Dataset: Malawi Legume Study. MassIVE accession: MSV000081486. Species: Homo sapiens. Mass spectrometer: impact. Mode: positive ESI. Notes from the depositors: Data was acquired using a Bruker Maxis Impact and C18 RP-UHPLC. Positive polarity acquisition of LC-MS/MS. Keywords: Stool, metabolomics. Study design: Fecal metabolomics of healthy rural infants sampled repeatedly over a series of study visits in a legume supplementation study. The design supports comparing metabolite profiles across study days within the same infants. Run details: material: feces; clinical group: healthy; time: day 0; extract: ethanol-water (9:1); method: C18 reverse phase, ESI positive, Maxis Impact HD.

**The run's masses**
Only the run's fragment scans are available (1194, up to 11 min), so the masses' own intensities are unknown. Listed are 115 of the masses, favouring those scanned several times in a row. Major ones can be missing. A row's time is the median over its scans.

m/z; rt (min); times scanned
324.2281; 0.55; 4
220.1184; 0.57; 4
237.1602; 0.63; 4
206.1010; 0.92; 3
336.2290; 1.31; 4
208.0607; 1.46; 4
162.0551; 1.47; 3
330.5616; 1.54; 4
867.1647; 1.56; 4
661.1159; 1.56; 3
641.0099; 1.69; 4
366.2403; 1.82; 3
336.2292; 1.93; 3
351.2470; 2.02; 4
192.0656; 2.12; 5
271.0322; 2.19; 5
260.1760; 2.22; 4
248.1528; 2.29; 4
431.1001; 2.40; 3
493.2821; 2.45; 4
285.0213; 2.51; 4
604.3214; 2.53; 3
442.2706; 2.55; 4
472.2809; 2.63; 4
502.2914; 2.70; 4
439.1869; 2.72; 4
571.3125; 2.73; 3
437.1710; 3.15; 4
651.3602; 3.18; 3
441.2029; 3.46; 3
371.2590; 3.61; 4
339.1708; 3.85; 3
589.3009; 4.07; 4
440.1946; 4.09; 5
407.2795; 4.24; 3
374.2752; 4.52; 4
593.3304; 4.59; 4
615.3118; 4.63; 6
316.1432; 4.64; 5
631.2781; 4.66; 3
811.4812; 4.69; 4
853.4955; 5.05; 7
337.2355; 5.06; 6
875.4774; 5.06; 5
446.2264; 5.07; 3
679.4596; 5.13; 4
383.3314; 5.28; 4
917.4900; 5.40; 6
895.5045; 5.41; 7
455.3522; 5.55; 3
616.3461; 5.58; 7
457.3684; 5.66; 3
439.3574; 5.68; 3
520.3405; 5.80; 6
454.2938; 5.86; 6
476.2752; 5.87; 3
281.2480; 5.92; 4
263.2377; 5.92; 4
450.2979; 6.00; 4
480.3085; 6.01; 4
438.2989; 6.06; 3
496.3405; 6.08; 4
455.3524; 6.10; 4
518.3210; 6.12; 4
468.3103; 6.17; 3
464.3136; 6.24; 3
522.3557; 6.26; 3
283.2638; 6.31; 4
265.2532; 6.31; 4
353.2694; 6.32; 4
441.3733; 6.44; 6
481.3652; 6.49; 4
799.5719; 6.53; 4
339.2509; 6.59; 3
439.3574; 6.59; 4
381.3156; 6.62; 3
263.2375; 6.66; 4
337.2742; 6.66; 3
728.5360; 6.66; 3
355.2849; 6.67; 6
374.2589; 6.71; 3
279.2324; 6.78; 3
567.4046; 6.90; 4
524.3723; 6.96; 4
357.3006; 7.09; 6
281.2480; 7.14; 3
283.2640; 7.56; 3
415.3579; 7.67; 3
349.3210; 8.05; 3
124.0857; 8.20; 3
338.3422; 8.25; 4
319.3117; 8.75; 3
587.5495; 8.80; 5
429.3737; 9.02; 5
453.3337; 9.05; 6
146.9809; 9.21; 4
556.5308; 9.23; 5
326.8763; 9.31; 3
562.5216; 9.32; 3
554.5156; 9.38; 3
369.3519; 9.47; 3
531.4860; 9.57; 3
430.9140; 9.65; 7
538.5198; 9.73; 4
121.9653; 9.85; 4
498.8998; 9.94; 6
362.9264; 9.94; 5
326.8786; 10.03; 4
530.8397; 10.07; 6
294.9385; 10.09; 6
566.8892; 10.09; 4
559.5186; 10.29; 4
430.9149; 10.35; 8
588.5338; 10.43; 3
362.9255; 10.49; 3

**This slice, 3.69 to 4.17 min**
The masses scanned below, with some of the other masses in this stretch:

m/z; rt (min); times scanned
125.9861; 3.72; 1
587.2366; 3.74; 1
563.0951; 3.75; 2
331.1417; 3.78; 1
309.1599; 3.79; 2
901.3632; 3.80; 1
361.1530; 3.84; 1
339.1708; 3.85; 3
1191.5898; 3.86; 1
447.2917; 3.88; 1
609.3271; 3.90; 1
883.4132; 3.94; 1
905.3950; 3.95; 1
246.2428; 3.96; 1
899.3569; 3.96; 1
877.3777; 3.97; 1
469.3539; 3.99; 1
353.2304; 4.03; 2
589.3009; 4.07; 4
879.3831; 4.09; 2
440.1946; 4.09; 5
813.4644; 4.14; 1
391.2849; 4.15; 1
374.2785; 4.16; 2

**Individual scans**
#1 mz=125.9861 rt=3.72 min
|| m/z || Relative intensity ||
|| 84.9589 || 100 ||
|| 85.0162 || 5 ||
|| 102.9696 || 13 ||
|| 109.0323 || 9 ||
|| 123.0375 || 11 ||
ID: Reads as calcium adduct ion (CaC3H4NO2+). A better scan would help confirm this.

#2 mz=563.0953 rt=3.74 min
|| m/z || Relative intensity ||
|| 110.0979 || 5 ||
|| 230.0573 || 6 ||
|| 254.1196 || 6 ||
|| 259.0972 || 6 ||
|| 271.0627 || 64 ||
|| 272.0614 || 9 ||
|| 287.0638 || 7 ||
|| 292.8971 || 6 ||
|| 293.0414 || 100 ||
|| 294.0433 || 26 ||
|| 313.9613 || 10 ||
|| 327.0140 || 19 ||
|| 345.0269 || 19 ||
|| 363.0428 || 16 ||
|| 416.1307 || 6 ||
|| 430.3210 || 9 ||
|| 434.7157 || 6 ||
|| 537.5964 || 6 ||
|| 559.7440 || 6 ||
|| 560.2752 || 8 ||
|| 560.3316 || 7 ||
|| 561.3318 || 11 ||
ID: Best ion formula, uncertain: C30H20NaO10+.
Peak formulas, by exact mass: 293.0414 C15H10NaO5+

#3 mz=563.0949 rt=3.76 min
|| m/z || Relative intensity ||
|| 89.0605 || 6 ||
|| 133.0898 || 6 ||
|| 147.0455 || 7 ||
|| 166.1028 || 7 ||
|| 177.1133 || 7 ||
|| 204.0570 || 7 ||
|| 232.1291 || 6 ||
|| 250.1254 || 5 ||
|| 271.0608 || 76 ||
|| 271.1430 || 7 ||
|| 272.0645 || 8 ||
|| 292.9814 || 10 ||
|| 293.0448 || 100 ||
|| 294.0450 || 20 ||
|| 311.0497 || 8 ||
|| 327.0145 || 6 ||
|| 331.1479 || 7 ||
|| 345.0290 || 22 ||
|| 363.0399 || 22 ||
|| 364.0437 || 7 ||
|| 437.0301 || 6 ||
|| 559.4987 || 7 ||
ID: Best ion formula, uncertain: C30H20NaO10+.
Peak formulas, by exact mass: 271.0608 C15H11O5+ | 293.0448 C17H9O5+

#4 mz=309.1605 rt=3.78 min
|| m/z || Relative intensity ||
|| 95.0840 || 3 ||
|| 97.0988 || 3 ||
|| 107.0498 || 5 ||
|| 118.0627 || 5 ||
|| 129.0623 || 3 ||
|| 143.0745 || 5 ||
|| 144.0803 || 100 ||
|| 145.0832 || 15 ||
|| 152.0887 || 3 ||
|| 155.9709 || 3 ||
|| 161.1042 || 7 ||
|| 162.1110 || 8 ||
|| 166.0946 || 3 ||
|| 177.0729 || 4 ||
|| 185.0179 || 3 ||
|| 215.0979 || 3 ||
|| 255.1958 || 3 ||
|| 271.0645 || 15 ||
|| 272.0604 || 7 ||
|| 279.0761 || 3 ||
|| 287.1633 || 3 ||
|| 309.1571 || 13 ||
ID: C19H21N2O2+; most likely C19H20N2O2 as [M+H]+. No structure assigned. Likely class: Indoles and derivatives.
Structure candidates for C19H20N2O2 [M+H]+, most likely first: 3-(2-hydroxyphenyl)-N-[2-(1H-indol-3-yl)ethyl]propanamide, O=C(CCc1ccccc1O)NCCc1c[nH]c2ccccc12 (0.04) | N-[2-(1H-indol-3-yl)ethyl]-2-(4-methylphenoxy)acetamide, Cc1ccc(OCC(=O)NCCc2c[nH]c3ccccc23)cc1 (0.04) | 3-(4-hydroxyphenyl)-N-[2-(1H-indol-3-yl)ethyl]propanamide, O=C(CCc1ccc(O)cc1)NCCc1c[nH]c2ccccc12 (in silico) (0.04) | not listed (0.88)
Peak formulas, by exact mass: 107.0498 C7H7O+ | 144.0803 C10H10N+ | 309.1571 C19H21N2O2+ precursor

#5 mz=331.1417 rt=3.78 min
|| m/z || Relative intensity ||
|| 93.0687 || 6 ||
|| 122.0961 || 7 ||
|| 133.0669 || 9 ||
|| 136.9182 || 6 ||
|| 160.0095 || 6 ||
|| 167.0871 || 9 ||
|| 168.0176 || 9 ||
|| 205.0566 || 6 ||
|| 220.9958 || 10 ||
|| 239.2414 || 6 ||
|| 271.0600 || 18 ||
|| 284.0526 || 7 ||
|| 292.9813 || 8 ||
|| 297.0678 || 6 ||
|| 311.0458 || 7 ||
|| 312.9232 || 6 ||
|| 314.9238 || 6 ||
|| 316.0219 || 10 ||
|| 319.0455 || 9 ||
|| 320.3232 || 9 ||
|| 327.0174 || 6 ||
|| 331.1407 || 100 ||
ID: Comes out with scan 4, and together they fit one molecule, C19H20N2O2, as [M+H]+ there and [M+Na]+ here. That would make the ion C19H20N2NaO2+.

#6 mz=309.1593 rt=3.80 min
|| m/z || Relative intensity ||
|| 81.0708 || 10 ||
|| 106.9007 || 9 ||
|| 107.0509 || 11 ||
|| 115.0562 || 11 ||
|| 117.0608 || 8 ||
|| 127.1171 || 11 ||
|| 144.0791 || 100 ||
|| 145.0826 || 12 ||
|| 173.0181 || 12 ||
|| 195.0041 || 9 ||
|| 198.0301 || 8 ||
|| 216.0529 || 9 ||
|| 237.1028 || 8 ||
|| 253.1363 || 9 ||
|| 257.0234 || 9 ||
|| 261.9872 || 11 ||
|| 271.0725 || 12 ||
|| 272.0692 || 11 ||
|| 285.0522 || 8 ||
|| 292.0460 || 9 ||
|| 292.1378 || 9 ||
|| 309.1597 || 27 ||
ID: Best ion formula, uncertain: C19H21N2O2+. Some main peaks are unassigned, so the spectrum may be mixed.

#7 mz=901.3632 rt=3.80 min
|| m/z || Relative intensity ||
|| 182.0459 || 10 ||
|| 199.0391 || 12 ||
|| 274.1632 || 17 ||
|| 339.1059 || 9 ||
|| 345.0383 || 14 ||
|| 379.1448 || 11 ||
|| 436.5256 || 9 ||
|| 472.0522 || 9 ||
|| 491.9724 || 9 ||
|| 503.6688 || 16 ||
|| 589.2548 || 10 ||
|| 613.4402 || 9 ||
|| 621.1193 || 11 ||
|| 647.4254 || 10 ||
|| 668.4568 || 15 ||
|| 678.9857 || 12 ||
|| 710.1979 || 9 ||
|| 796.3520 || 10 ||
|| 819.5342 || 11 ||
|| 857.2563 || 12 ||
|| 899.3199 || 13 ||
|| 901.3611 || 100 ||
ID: Best ion formula, uncertain: C48H54N4NaO12+. This ion alone may not settle the call.

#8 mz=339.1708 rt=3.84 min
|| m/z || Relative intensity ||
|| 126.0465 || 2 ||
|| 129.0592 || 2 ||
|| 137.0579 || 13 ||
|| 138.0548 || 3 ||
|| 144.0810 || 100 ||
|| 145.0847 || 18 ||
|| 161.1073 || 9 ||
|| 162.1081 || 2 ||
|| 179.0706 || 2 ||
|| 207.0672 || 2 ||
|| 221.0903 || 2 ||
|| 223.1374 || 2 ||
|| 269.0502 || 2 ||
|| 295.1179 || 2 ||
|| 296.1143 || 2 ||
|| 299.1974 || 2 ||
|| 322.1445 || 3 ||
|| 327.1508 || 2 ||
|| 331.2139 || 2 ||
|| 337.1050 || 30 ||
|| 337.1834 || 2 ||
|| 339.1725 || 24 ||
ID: C20H23N2O3+; most likely C20H22N2O3 as [M+H]+. No structure assigned. A better scan would help confirm this.
Peak formulas, by exact mass: 144.0810 C10H10N+ | 161.1073 C10H13N2+ | 339.1725 C20H23N2O3+ precursor

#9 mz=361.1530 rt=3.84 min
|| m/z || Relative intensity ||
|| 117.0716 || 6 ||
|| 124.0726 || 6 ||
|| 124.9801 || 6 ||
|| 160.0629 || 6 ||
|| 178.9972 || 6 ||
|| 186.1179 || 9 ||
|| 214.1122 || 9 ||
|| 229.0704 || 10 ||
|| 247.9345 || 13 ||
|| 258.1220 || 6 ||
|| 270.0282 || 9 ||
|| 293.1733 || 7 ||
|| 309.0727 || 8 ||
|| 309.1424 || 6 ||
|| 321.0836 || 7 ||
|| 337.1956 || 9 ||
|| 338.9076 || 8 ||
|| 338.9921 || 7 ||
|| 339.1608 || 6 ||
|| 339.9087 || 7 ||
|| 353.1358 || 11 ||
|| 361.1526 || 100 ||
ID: Elutes with scan 8, and the two masses fit one molecule, C20H22N2O3, as [M+H]+ there and [M+Na]+ here. The ion is then C20H22N2NaO3+.

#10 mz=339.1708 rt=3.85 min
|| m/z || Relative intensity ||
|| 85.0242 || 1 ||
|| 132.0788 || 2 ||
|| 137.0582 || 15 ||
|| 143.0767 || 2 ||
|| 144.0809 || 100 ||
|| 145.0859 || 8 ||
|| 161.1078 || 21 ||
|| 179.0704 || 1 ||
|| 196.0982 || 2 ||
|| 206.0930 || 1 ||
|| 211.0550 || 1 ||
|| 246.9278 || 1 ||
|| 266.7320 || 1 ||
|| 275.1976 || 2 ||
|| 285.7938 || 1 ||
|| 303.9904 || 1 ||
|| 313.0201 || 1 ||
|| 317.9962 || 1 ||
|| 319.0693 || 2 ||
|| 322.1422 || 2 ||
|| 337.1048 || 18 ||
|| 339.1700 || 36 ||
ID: C20H23N2O3+; most likely C20H22N2O3 as [M+H]+. No structure assigned.
Structure candidates for C20H22N2O3 [M+H]+, most likely first: COc1cc(CCC(=O)NCCc2c[nH]c3ccccc23)ccc1O (in silico) (0.22) | not listed (0.78)
Peak formulas, by exact mass: 144.0809 C10H10N+ | 161.1078 C10H13N2+ | 339.1700 C20H23N2O3+ precursor

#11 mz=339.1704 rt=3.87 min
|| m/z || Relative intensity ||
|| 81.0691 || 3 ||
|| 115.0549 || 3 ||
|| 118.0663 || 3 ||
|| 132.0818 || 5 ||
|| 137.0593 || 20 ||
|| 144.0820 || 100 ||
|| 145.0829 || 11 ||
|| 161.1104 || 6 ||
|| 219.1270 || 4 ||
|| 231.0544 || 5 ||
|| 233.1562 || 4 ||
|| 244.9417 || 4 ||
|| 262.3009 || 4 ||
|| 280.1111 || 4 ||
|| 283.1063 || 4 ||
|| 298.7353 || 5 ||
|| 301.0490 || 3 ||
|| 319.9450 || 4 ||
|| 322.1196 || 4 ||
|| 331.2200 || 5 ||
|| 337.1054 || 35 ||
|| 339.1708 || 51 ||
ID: C20H23N2O3+; most likely C20H22N2O3 as [M+H]+. No structure assigned.

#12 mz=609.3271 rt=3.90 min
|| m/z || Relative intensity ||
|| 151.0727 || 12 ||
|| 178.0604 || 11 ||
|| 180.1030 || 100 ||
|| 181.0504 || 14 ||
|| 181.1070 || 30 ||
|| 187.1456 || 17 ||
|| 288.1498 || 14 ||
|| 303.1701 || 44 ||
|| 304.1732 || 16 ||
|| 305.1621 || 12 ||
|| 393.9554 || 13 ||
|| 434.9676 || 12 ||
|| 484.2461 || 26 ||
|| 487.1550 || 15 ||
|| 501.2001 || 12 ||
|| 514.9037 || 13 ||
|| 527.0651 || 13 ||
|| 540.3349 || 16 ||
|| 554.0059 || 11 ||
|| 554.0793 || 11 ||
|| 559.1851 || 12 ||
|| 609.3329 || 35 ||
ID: Best ion formula, uncertain: C33H45N4O7+. A better scan would help confirm this.

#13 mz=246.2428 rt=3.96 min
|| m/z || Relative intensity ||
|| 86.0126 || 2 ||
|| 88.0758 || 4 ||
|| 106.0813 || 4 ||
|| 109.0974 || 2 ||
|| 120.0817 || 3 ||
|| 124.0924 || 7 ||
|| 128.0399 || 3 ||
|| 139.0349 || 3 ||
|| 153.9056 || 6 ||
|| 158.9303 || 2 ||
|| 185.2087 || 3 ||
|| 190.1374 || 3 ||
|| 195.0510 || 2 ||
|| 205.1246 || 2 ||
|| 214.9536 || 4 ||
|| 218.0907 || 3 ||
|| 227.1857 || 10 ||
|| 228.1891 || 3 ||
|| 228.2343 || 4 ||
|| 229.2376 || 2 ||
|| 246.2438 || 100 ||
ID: Best ion formula, uncertain: C14H32NO2+.

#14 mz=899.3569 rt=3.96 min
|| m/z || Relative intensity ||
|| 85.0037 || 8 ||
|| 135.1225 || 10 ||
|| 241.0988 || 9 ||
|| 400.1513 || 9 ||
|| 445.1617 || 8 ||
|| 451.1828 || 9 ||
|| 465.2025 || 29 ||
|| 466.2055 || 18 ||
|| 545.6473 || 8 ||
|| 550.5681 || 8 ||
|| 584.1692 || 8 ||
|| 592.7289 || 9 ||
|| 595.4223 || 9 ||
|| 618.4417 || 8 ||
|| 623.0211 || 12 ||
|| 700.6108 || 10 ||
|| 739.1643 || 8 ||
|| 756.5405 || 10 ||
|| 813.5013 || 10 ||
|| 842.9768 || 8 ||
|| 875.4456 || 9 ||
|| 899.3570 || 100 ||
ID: Best ion formula, uncertain: C42H59O21+. This ion alone may not settle the call.

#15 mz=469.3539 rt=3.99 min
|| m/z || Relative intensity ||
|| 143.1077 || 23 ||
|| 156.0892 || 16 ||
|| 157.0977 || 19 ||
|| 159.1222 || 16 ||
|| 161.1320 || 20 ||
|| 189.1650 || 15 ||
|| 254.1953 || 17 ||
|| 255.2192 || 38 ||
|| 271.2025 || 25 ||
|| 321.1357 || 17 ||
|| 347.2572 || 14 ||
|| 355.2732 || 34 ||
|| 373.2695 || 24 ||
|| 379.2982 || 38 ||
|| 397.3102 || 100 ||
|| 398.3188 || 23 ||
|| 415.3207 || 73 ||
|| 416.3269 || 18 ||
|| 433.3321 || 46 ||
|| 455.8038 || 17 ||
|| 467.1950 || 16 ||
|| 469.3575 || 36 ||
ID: Best ion formula, uncertain: C27H49O6+. Some main peaks are unassigned, so the spectrum may be mixed.

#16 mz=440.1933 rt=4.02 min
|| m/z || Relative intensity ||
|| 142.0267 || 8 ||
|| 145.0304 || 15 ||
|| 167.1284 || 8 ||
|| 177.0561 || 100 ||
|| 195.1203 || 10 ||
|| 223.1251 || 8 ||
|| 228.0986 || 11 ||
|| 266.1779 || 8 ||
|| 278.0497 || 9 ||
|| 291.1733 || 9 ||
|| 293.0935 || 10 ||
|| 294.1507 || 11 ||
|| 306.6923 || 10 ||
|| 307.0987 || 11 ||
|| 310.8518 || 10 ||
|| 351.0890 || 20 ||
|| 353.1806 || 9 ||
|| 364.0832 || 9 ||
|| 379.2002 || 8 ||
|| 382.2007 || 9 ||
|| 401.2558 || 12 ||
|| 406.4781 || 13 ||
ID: Best ion formula, uncertain: C21H30NO9+. A better scan would help confirm this.
Peak formulas, by exact mass: 177.0561 C13H7N+• | 228.0986 C11H16O5+• | 278.0497 C9H12NO9+

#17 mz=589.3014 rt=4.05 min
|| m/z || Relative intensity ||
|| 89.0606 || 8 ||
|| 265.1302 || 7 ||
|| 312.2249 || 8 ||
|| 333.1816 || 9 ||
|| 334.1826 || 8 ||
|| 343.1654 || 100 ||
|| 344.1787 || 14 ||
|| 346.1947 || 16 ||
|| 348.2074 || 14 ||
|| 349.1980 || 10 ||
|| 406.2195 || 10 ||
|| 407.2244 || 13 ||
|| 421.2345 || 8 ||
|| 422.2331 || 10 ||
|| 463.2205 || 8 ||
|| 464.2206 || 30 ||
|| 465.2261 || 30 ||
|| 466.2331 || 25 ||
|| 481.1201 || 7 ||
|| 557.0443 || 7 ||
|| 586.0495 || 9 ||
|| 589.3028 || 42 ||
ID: Best ion formula, uncertain: C33H41N4O6+. Likely class: Tetrapyrroles and derivatives.
Structure candidates for C33H40N4O6 [M+H]+, most likely first: C=CC1=C(C)C(CC2=NC(=Cc3[nH]c(CC4NC(=O)C(C)=C4CC)c(C)c3CCC(=O)O)C(CCC(=O)O)=C2C)NC1=O (0.45) | not listed (0.55)
Peak formulas, by exact mass: 333.1816 C18H25N2O4+ | 343.1654 C19H23N2O4+ | 348.2074 C22H26N3O+ | 422.2331 C26H32NO4+ | 463.2205 C27H31N2O5+ | 464.2206 C31H30NO3+ | 465.2261 C28H33O6+ | 466.2331 C26H32N3O5+ | 589.3028 C33H41N4O6+ precursor

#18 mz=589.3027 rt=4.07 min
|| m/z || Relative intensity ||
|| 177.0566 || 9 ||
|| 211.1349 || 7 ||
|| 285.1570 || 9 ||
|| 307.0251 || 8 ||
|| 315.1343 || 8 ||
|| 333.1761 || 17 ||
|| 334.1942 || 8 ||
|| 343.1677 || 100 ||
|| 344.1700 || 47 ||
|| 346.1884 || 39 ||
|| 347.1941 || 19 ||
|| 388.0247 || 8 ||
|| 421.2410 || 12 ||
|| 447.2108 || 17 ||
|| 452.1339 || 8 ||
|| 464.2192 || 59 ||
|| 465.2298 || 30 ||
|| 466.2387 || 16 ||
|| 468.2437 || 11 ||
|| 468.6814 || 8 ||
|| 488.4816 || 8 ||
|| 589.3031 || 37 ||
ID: Best ion formula, uncertain: C33H41N4O6+. Likely class: Tetrapyrroles and derivatives.
Structure candidates for C33H40N4O6 [M+H]+, most likely first: C=CC1=C(C)C(CC2=NC(=Cc3[nH]c(CC4NC(=O)C(C)=C4CC)c(C)c3CCC(=O)O)C(CCC(=O)O)=C2C)NC1=O (0.43) | C=CC1=C(C)C(=O)NC1CC1=NC(=Cc2[nH]c(CC3NC(=O)C(CC)=C3C)c(C)c2CCC(=O)O)C(CCC(=O)O)=C1C (0.04) | not listed (0.53)
Peak formulas, by exact mass: 315.1343 C17H19N2O4+ | 333.1761 C13H25N4O6+ | 343.1677 C24H23O2+ | 346.1884 C19H26N2O4+• | 421.2410 C30H31NO+• | 465.2298 C31H31NO3+• | 466.2387 C31H32NO3+ | 589.3031 C33H41N4O6+ precursor

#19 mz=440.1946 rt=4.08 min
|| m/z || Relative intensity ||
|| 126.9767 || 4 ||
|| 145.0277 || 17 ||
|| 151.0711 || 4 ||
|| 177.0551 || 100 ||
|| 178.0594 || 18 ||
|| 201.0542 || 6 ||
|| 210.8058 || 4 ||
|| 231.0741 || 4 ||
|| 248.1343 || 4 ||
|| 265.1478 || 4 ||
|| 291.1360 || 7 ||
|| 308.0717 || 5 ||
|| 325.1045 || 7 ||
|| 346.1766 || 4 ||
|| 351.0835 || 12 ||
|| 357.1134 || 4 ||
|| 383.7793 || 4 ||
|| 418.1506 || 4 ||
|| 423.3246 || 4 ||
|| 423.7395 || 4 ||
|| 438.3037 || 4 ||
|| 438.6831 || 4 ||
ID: Best ion formula, uncertain: C21H30NO9+. A better scan would help confirm this.
Peak formulas, by exact mass: 145.0277 C9H5O2+ | 177.0551 C10H9O3+ | 201.0542 C12H9O3+ | 291.1360 C20H19O2+

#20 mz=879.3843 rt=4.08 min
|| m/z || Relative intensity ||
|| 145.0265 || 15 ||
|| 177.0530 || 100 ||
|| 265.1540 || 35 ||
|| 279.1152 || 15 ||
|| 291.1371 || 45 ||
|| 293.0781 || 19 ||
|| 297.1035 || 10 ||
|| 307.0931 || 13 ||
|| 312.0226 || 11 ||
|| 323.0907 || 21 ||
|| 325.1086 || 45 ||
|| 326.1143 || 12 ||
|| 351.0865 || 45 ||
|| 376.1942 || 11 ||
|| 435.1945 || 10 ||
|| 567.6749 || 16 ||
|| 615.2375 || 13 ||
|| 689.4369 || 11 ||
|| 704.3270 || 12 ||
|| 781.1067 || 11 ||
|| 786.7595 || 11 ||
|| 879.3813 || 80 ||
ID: C48H55N4O12+; most likely C48H54N4O12 as [M+H]+. No structure assigned. A better scan would help confirm this.
Peak formulas, by exact mass: 177.0530 C8H7N3O2+• | 265.1540 C14H21N2O3+ | 279.1152 C22H15+ | 291.1371 C20H19O2+ | 293.0781 C16H11N3O3+• | 297.1035 C8H17N4O8+ | 307.0931 C14H15N2O6+ | 312.0226 C11H8N2O9+• | 325.1086 C20H13N4O+ | 615.2375 C39H35O7+ | 879.3813 C48H55N4O12+ precursor

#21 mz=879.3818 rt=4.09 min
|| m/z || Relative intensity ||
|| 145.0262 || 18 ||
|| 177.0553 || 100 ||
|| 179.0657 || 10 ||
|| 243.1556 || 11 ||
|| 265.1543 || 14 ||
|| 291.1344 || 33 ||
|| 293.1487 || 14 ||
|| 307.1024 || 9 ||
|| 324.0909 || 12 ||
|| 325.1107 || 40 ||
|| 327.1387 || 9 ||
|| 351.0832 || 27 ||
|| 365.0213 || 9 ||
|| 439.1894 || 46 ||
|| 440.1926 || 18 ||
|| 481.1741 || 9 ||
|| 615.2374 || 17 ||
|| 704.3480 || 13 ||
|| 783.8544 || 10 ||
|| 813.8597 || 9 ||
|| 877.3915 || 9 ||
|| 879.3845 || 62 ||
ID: C48H55N4O12+; most likely C48H54N4O12 as [M+H]+. No structure assigned. A better scan would help confirm this.
Peak formulas, by exact mass: 179.0657 C5H11N2O5+ | 265.1543 C14H21N2O3+ | 291.1344 C15H19N2O4+ | 293.1487 C15H21N2O4+ | 324.0909 C11H18NO10+ | 351.0832 C15H15N2O8+ | 481.1741 C29H25N2O5+ | 615.2374 C39H35O7+ | 704.3480 C46H46N3O4+ | 879.3845 C48H55N4O12+ precursor

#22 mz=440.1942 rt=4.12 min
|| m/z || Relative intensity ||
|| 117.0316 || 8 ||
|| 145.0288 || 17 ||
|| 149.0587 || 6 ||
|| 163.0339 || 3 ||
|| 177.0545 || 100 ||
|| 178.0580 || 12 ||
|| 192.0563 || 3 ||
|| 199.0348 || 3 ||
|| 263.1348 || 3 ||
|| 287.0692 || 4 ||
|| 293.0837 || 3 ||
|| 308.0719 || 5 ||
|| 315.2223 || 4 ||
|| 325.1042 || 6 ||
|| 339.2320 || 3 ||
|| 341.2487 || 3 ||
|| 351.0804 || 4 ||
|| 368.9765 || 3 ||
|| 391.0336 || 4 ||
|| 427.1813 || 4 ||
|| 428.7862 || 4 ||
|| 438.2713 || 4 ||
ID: Best ion formula, uncertain: C21H30NO9+. A better scan would help confirm this.
Peak formulas, by exact mass: 145.0288 C9H5O2+ | 149.0587 C9H9O2+ | 177.0545 C10H9O3+

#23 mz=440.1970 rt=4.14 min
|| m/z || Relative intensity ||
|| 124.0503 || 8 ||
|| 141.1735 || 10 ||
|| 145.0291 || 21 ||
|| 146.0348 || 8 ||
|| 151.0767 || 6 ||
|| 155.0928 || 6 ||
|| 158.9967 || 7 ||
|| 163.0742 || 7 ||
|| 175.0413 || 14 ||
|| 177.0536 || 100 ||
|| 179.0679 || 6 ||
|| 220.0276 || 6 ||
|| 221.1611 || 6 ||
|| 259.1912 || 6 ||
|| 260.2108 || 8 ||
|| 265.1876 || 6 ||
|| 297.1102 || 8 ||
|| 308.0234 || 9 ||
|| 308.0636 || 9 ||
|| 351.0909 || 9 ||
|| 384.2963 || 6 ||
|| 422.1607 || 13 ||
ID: Fragments with one fitting formula: 124.0503 C5H6N3O+.

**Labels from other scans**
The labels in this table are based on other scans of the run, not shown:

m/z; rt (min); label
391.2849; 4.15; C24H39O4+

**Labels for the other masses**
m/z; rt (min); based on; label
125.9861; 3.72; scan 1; probably a calcium adduct ion
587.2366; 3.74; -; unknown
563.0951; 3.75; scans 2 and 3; tentatively C30H20NaO10+
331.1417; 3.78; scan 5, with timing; probably [M+Na]+ of the molecule that gives 309.1599 (C19H20N2O2)
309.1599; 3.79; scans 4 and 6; probably C19H20N2O2 [M+H]+
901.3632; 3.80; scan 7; tentatively C48H54N4NaO12+
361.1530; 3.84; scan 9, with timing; probably [M+Na]+ of the molecule that gives 339.1708 (C20H22N2O3)
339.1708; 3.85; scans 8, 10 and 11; probably C20H22N2O3 [M+H]+
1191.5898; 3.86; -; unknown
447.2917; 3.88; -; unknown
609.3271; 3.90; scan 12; tentatively C33H45N4O7+
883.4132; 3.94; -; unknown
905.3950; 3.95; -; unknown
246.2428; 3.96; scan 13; tentatively C14H32NO2+
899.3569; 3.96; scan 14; tentatively C42H59O21+
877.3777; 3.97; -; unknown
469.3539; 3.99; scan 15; tentatively C27H49O6+ (the spectrum may be mixed)
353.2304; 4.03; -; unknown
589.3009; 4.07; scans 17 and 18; tentatively C33H41N4O6+
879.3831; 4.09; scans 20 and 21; probably C48H54N4O12 [M+H]+
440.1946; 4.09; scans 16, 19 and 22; tentatively C21H30NO9+
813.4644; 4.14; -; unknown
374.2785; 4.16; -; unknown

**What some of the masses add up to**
- At 3.79 min, 2 masses probably come from one molecule, C19H20N2O2: 309.1599 [M+H]+ and 331.1417 [M+Na]+.
- At 3.85 min, 2 masses probably come from one molecule, C20H22N2O3: 339.1708 [M+H]+ and 361.1530 [M+Na]+.